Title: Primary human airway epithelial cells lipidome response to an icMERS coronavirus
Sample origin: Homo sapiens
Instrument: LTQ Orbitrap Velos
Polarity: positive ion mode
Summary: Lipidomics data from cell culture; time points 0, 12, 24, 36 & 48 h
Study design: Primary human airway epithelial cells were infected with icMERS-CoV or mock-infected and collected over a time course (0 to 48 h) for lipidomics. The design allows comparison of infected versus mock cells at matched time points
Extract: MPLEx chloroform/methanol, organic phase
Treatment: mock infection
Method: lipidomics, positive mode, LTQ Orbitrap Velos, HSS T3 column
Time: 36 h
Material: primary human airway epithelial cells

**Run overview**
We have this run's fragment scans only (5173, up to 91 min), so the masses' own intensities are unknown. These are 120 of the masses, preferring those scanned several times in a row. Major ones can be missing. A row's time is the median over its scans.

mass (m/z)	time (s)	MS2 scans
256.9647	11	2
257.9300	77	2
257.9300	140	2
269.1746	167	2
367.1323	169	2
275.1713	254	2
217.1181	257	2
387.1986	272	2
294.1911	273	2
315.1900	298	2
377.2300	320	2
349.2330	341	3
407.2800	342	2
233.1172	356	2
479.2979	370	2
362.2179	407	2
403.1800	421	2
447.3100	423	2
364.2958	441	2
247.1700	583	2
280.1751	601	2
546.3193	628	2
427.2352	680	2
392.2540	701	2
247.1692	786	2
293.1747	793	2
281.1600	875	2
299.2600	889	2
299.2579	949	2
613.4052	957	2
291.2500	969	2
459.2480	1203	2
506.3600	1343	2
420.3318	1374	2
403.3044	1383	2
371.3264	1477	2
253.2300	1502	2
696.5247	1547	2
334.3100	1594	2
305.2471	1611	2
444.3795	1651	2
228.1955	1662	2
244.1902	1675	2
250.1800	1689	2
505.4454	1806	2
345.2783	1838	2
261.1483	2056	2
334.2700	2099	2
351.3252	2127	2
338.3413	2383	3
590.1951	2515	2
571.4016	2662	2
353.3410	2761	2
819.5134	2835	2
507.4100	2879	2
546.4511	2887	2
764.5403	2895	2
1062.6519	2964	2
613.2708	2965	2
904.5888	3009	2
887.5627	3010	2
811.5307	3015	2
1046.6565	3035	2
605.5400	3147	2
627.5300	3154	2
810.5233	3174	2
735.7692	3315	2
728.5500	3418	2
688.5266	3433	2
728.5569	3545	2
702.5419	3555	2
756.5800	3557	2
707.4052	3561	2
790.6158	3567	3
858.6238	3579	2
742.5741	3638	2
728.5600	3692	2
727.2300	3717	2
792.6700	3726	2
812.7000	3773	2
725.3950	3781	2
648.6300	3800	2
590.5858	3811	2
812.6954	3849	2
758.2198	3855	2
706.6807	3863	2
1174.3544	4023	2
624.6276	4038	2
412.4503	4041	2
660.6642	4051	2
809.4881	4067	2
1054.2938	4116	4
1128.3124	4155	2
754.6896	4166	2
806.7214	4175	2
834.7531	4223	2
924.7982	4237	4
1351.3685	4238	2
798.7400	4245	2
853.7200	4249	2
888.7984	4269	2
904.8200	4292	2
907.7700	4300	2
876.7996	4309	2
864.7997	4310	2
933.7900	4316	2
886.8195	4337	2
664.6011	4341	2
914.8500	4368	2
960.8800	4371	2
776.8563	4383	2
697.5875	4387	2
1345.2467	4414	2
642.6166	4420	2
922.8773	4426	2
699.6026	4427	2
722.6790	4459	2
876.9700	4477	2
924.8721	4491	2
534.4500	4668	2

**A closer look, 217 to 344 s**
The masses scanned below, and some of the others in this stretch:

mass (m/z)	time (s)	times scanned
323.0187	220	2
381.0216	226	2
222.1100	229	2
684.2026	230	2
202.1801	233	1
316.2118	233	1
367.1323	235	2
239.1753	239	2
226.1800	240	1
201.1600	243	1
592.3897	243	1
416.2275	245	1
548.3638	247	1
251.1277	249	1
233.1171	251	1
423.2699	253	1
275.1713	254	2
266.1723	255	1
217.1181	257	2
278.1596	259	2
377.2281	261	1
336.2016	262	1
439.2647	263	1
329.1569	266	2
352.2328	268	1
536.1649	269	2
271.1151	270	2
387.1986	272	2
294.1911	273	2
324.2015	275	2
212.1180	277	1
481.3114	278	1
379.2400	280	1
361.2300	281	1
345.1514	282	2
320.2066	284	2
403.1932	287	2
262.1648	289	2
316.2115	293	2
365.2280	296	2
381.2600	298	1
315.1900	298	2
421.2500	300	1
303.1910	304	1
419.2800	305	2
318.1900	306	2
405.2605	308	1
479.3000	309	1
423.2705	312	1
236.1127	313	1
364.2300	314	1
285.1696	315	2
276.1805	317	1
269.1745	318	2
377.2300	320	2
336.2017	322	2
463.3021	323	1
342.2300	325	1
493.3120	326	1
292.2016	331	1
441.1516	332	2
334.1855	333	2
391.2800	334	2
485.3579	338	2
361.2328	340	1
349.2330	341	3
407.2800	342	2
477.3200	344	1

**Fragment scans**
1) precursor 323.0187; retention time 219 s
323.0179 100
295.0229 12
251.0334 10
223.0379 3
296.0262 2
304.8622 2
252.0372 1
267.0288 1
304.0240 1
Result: Precursor loses CO to 295.0229. Tentative formulas, best first: C9H13N2O7P2+ 0.52; C11H13Cl2N2O5+ 0.09. Top candidate: [M+H]+ of C9H12N2O7P2. Assuming C9H13N2O7P2+: fragment formulas: 295.0229 C8H13N2O6P2+, 267.0288 C7H13N2O5P2+, 251.0334 C7H13N2O4P2+, 223.0379 C6H13N2O3P2+.

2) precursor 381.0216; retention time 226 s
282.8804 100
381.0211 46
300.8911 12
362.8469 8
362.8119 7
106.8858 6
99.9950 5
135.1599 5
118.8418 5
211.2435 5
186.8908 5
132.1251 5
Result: Reads as inorganic or metal-containing ion. Estimated probability 0.65.

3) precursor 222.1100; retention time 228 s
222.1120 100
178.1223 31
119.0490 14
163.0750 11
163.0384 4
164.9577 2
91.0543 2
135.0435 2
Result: Ion C12H16NO3+, likely [M+H]+ of C12H15NO3; structure open. Estimated probability 0.86.
Assigned peaks:
m/z 91.0543 C7H7+
m/z 119.0490 C8H7O+
m/z 135.0435 C8H7O2+ (loss of C4H9NO)
m/z 163.0384 C9H7O3+ (loss of C3H9N)
m/z 163.0750 C10H11O2+ (loss of C2H5NO)
m/z 178.1223 C11H16NO+ (loss of CO2)
m/z 222.1120 precursor

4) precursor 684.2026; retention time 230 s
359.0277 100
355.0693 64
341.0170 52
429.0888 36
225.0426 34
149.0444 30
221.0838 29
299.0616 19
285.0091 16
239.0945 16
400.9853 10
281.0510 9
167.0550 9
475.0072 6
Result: Reads as siloxane background ion. Estimated probability 0.95.

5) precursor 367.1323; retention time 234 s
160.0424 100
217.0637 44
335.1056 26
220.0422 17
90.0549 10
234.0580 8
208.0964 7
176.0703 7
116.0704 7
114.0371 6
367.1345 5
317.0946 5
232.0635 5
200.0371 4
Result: Tentatively COC(=O)C(NC(=O)Cc1ccccc1)C1NC(C(=O)O)C(C)(C)S1 or a related isomer (C17H22N2O5S, [M+H]+). Estimated probability 0.52.
Assigned peaks:
m/z 90.0549 C3H8NO2+
m/z 114.0371 C5H8NS+
m/z 116.0704 C5H10NO2+
m/z 160.0424 C6H10NO2S+
m/z 176.0703 C10H10NO2+
m/z 200.0371 C8H10NO3S+
m/z 208.0964 C11H14NO3+
m/z 220.0422 C11H10NO2S+
m/z 232.0635 C9H14NO4S+
m/z 234.0580 C12H12NO2S+
m/z 317.0946 C16H17N2O3S+
m/z 335.1056 C16H19N2O4S+ (loss of CH4O)
m/z 367.1345 precursor
Candidates for C17H22N2O5S [M+H]+, with the chance of each:
COC(=O)C(NC(=O)Cc1ccccc1)C1NC(C(=O)O)C(C)(C)S1 0.42
none of these 0.58

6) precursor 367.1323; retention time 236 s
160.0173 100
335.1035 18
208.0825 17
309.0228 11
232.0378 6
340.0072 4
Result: [M+H]+ of C17H22N2O5S; best candidate, uncertain: COC(=O)C(NC(=O)Cc1ccccc1)C1NC(C(=O)O)C(C)(C)S1. A better scan would help confirm this. Estimated probability 0.67.
Candidates for C17H22N2O5S [M+H]+, with the chance of each:
COC(=O)C(NC(=O)Cc1ccccc1)C1NC(C(=O)O)C(C)(C)S1 0.67
none of these 0.33

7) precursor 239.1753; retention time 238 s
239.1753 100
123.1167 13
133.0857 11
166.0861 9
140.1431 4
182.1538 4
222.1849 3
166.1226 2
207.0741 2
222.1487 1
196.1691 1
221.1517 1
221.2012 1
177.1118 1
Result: Best ion formula, uncertain: C13H23N2O2+. Estimated probability 0.51.
Assigned peaks:
m/z 123.1167 C9H15+
m/z 140.1431 C9H18N+ (loss of C4H5NO2)
m/z 166.0861 C9H12NO2+ (loss of C4H11N)
m/z 166.1226 C10H16NO+ (loss of C3H7NO)
m/z 182.1538 C11H20NO+ (loss of C2H3NO)
m/z 196.1691 C12H22NO+ (loss of HNCO)
m/z 222.1487 C13H20NO2+ (loss of NH3)
m/z 239.1753 precursor
Candidates for C13H22N2O2 [M+H]+, with the chance of each:
1-(2,2,6,6-tetramethylpiperidin-4-yl)pyrrolidine-2,5-dione, CC1(C)CC(N2C(=O)CCC2=O)CC(C)(C)N1 0.17
1-(2,2,6,6-tetramethylpiperidin-4-yl)pyrrolidine-2,4-dione, CC1(C)CC(N2CC(=O)CC2=O)CC(C)(C)N1 0.04
none of these 0.79

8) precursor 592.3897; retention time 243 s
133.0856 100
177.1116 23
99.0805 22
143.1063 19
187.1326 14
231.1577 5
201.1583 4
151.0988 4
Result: Best ion formula, uncertain: C26H58NO13+. Estimated probability 0.62.
Assigned peaks:
m/z 99.0805 C6H11O+
m/z 133.0856 C6H13O3+
m/z 143.1063 C8H15O2+
m/z 177.1116 C8H17O4+
m/z 187.1326 C10H19O3+
m/z 231.1577 C12H23O4+
Candidates for C26H54O13 [M+NH4]+, with the chance of each:
OCCOCCOCCOCCOCCOCCCCOCCOCCOCCOCCOCCOCCO 0.16
none of these 0.84

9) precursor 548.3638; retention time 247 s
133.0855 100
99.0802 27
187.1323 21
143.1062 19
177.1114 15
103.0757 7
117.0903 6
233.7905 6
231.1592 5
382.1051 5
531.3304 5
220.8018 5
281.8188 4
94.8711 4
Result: Ion C24H54NO12+, likely [M+NH4]+ of C24H50O12; structure open. Estimated probability 0.80.
Assigned peaks:
m/z 99.0802 C6H11O+
m/z 103.0757 C5H11O2+
m/z 117.0903 C6H13O2+
m/z 133.0855 C6H13O3+
m/z 143.1062 C8H15O2+
m/z 177.1114 C8H17O4+
m/z 187.1323 C10H19O3+
m/z 231.1592 C12H23O4+

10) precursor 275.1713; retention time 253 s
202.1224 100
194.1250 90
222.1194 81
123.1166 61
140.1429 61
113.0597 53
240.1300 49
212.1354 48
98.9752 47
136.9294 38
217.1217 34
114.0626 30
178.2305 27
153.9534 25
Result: Fragments with one fitting formula: 140.1429 C9H18N+, 123.1166 C9H15+, 113.0597 C6H9O2+.

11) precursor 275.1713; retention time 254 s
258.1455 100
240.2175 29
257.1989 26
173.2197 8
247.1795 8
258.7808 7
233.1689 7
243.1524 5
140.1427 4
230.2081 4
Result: Precursor loses NH3 to 258.1455. Tentative formulas, best first: C11H23N4O4+ 0.45.

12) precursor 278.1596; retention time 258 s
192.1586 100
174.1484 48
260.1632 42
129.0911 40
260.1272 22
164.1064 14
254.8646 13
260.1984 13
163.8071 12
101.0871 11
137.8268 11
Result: Precursor loses C3H2O3 to 192.1586. Fragments with one fitting formula: 129.0911 C7H13O2+.

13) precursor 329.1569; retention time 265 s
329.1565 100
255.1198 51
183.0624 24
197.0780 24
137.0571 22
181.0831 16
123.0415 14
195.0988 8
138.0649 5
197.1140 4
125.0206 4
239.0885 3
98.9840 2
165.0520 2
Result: Tentative formulas, best first: C14H26NaO7+ 0.10.

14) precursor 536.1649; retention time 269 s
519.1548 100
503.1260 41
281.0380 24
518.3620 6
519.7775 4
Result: Reads as siloxane background ion. A better scan would help confirm this. Estimated probability 0.93.

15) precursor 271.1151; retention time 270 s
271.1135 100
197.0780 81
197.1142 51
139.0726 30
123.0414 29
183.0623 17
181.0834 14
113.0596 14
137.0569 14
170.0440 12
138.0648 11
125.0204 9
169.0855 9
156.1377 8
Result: Precursor loses C2H2O3 to 197.1142, C5H8O4 to 139.0726. Fragments with one fitting formula: 113.0596 C6H9O2+.

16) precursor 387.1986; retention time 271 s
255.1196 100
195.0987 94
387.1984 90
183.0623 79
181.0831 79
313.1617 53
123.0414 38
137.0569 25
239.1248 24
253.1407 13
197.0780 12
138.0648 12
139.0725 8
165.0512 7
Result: Ion C17H32NaO8+, likely [M+Na]+ of C17H32O8; structure open. Estimated probability 0.86.
Assigned peaks:
m/z 123.0414 C5H8NaO2+
m/z 137.0569 C6H10NaO2+
m/z 139.0725 C6H12NaO2+
m/z 165.0512 C7H10NaO3+
m/z 181.0831 C8H14NaO3+
m/z 183.0623 C7H12NaO4+
m/z 195.0987 C9H16NaO3+
m/z 197.0780 C8H14NaO4+
m/z 239.1248 C11H20NaO4+
m/z 253.1407 C12H22NaO4+
m/z 255.1196 C11H20NaO5+
m/z 313.1617 C14H26NaO6+ (loss of C3H6O2)
m/z 387.1984 precursor

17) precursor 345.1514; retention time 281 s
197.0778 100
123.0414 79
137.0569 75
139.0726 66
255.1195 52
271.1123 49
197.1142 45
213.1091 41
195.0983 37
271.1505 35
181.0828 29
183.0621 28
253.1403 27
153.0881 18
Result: Ion C14H26NaO8+, likely [M+Na]+ of C14H26O8; structure open. Estimated probability 0.77.
Assigned peaks:
m/z 123.0414 C5H8NaO2+
m/z 137.0569 C6H10NaO2+
m/z 139.0726 C6H12NaO2+
m/z 153.0881 C7H14NaO2+
m/z 181.0828 C8H14NaO3+
m/z 183.0621 C7H12NaO4+
m/z 195.0983 C9H16NaO3+
m/z 197.0778 C8H14NaO4+
m/z 197.1142 C9H18NaO3+
m/z 213.1091 C9H18NaO4+
m/z 253.1403 C12H22NaO4+ (loss of C2H4O4)
m/z 255.1195 C11H20NaO5+ (loss of C3H6O3)
m/z 271.1505 C12H24NaO5+ (loss of C2H2O3)

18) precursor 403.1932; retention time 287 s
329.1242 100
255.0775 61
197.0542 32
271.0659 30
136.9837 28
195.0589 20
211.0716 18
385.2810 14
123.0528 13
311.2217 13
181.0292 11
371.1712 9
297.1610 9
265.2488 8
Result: Best ion formula, uncertain: C17H32NaO9+. A better scan would help confirm this. Much of the strong signal is not assigned to this ion.

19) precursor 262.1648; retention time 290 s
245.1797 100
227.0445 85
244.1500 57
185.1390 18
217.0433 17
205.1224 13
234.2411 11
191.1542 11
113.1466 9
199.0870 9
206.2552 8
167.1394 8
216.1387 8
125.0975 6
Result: No annotation.

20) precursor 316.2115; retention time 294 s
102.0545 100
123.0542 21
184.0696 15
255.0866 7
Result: Best ion formula, uncertain: C16H30NO5+. Estimated probability 0.86.
Assigned peaks:
m/z 102.0545 C4H8NO2+
Candidates for C16H29NO5 [M+H]+, with the chance of each:
Glu-C11:0, CCCCCCCCCCC(=O)NC(CCC(=O)O)C(=O)O 0.17
none of these 0.83

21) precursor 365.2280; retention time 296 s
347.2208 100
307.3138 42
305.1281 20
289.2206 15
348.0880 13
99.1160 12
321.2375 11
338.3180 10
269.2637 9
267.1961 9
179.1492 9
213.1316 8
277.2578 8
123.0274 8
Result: Precursor loses CO2 to 321.2375. Fragments with one fitting formula: 99.1160 C7H15+.

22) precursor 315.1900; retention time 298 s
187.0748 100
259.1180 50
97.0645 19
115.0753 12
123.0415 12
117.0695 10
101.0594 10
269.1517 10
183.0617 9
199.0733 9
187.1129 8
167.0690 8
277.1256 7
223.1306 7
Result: Best ion formula, uncertain: C15H27N2O5+. Another ion of the same compound would help confirm this. Estimated probability 0.72.
Assigned peaks:
m/z 97.0645 C6H9O+
m/z 101.0594 C5H9O2+
m/z 115.0753 C6H11O2+
m/z 117.0695 C9H9+
m/z 167.0690 C9H11O3+
m/z 187.0748 C12H11O2+

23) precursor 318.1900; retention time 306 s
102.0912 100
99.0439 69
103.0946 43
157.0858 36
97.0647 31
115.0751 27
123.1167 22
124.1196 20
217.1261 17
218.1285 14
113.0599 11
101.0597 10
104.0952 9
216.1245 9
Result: Best ion formula, uncertain: C15H28NO6+. Estimated probability 0.50.
Assigned peaks:
m/z 97.0647 C6H9O+
m/z 99.0439 C5H7O2+
m/z 101.0597 C5H9O2+
m/z 113.0599 C6H9O2+
m/z 115.0751 C6H11O2+
m/z 123.1167 C9H15+
m/z 157.0858 C8H13O3+

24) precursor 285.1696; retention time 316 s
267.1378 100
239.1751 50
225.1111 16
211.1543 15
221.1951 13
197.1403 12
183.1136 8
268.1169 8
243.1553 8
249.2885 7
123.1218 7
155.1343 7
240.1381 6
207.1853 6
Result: Ion formula C15H25O5+; adduct and structure open. A better scan would help confirm this. Much of the strong signal is not assigned to this ion.

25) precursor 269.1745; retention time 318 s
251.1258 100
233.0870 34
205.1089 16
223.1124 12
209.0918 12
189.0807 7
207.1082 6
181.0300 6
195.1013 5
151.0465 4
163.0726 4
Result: Ion formula C15H25O4+; adduct and structure open. A better scan would help confirm this. Much of the strong signal is not assigned to this ion.

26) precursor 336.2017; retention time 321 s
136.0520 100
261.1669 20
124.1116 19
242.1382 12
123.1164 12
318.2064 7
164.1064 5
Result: Fragments with one fitting formula: 124.1116 C8H14N+, 123.1164 C9H15+.

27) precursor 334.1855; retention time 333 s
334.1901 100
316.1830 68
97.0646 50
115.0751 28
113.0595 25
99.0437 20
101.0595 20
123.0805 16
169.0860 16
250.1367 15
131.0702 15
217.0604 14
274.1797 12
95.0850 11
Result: Fragments with one fitting formula: 131.0702 C6H11O3+, 123.0805 C8H11O+, 113.0595 C6H9O2+, 101.0595 C5H9O2+, 97.0646 C6H9O+, 95.0850 C7H11+.

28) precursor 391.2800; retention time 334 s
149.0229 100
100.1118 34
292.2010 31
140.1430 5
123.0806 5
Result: Fragments with one fitting formula: 140.1430 C9H18N+, 100.1118 C6H14N+.

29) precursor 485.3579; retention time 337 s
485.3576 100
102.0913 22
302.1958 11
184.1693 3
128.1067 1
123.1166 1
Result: [M+H]+ of C26H48N2O6, probably CC1(C)CC(OC(=O)CCC(=O)OC2CC(C)(C)N(CCO)C(C)(C)C2)CC(C)(C)N1CCO. Estimated probability 0.71.
Assigned peaks:
m/z 102.0913 C5H12NO+
m/z 123.1166 C9H15+
m/z 128.1067 C7H14NO+
m/z 184.1693 C11H22NO+
m/z 302.1958 C15H28NO5+
m/z 485.3576 precursor
Candidates for C26H48N2O6 [M+H]+, with the chance of each:
CC1(C)CC(OC(=O)CCC(=O)OC2CC(C)(C)N(CCO)C(C)(C)C2)CC(C)(C)N1CCO 0.71
CCON1C(C)(C)CC(OC(=O)CCC(=O)OC2CC(C)(C)N(OCC)C(C)(C)C2)CC1(C)C 0.04
none of these 0.25

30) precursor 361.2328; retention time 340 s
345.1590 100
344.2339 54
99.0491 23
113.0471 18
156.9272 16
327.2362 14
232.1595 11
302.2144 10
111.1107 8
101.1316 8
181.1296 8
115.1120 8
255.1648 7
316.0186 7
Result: Fragments with one fitting formula: 115.1120 C7H15O+, 101.1316 C7H17+.

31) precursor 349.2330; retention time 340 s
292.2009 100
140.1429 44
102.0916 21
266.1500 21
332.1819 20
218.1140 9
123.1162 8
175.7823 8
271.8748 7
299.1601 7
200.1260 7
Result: Fragments with one fitting formula: 140.1429 C9H18N+, 123.1162 C9H15+, 102.0916 C5H12NO+.

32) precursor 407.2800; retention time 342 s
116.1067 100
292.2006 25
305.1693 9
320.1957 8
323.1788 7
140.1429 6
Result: Fragments with one fitting formula: 140.1429 C9H18N+, 116.1067 C6H14NO+.

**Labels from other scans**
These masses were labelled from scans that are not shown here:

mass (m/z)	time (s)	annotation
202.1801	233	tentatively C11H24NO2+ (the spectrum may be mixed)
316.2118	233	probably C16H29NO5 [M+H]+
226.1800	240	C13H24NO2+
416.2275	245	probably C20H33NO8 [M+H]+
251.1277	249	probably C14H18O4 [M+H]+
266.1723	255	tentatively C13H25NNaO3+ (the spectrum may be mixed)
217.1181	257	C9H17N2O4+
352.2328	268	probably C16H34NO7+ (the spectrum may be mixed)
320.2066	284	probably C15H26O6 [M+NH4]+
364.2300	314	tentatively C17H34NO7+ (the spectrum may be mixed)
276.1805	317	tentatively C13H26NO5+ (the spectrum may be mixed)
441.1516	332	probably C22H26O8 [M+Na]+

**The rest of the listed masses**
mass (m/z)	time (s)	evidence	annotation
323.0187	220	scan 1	unknown
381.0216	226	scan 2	probably an inorganic or metal-containing ion
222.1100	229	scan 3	probably C12H15NO3 [M+H]+
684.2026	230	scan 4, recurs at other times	probably a siloxane background ion (perhaps background, or a peak's tail)
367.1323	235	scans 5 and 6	tentatively COC(=O)C(NC(=O)Cc1ccccc1)C1NC(C(=O)O)C(C)(C)S1 or an isomer, C17H22N2O5S [M+H]+
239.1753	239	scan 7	tentatively C13H23N2O2+
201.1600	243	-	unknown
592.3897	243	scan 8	tentatively C26H58NO13+
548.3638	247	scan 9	probably C24H50O12 [M+NH4]+
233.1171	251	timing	probably [M+H-H2O]+ of the molecule that gives 251.1277 (C14H18O4)
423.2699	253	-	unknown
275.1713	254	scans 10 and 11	unknown
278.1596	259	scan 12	unknown
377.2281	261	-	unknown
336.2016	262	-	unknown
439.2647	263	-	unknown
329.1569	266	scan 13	unknown
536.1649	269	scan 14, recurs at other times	probably a siloxane background ion (perhaps background, or a peak's tail)
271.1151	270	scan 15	unknown
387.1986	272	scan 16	probably C17H32O8 [M+Na]+
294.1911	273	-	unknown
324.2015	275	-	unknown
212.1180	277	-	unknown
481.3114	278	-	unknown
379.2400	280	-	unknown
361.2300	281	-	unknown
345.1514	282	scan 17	probably C14H26O8 [M+Na]+
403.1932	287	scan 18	tentatively C17H32NaO9+ (the spectrum may be mixed)
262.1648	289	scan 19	unknown
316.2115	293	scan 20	tentatively C16H30NO5+
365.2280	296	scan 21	unknown
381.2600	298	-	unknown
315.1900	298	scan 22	tentatively C15H27N2O5+
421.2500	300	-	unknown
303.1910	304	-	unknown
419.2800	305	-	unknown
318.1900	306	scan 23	tentatively C15H28NO6+
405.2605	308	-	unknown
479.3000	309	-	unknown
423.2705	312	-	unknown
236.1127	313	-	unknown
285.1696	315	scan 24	probably C15H25O5+ (the spectrum may be mixed)
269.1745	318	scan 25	probably C15H25O4+ (the spectrum may be mixed)
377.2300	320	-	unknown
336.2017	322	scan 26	unknown
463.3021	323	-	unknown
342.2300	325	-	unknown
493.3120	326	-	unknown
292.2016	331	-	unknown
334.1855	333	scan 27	unknown
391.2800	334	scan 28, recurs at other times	unknown (perhaps background, or a peak's tail)
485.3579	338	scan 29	likely CC1(C)CC(OC(=O)CCC(=O)OC2CC(C)(C)N(CCO)C(C)(C)C2)CC(C)(C)N1CCO, C26H48N2O6 [M+H]+, usually a lab contaminant
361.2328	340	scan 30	unknown
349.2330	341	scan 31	unknown
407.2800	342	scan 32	unknown
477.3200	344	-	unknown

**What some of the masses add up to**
- At 249 s, 2 masses probably come from one molecule, C14H18O4: 251.1277 [M+H]+ and 233.1171 [M+H-H2O]+.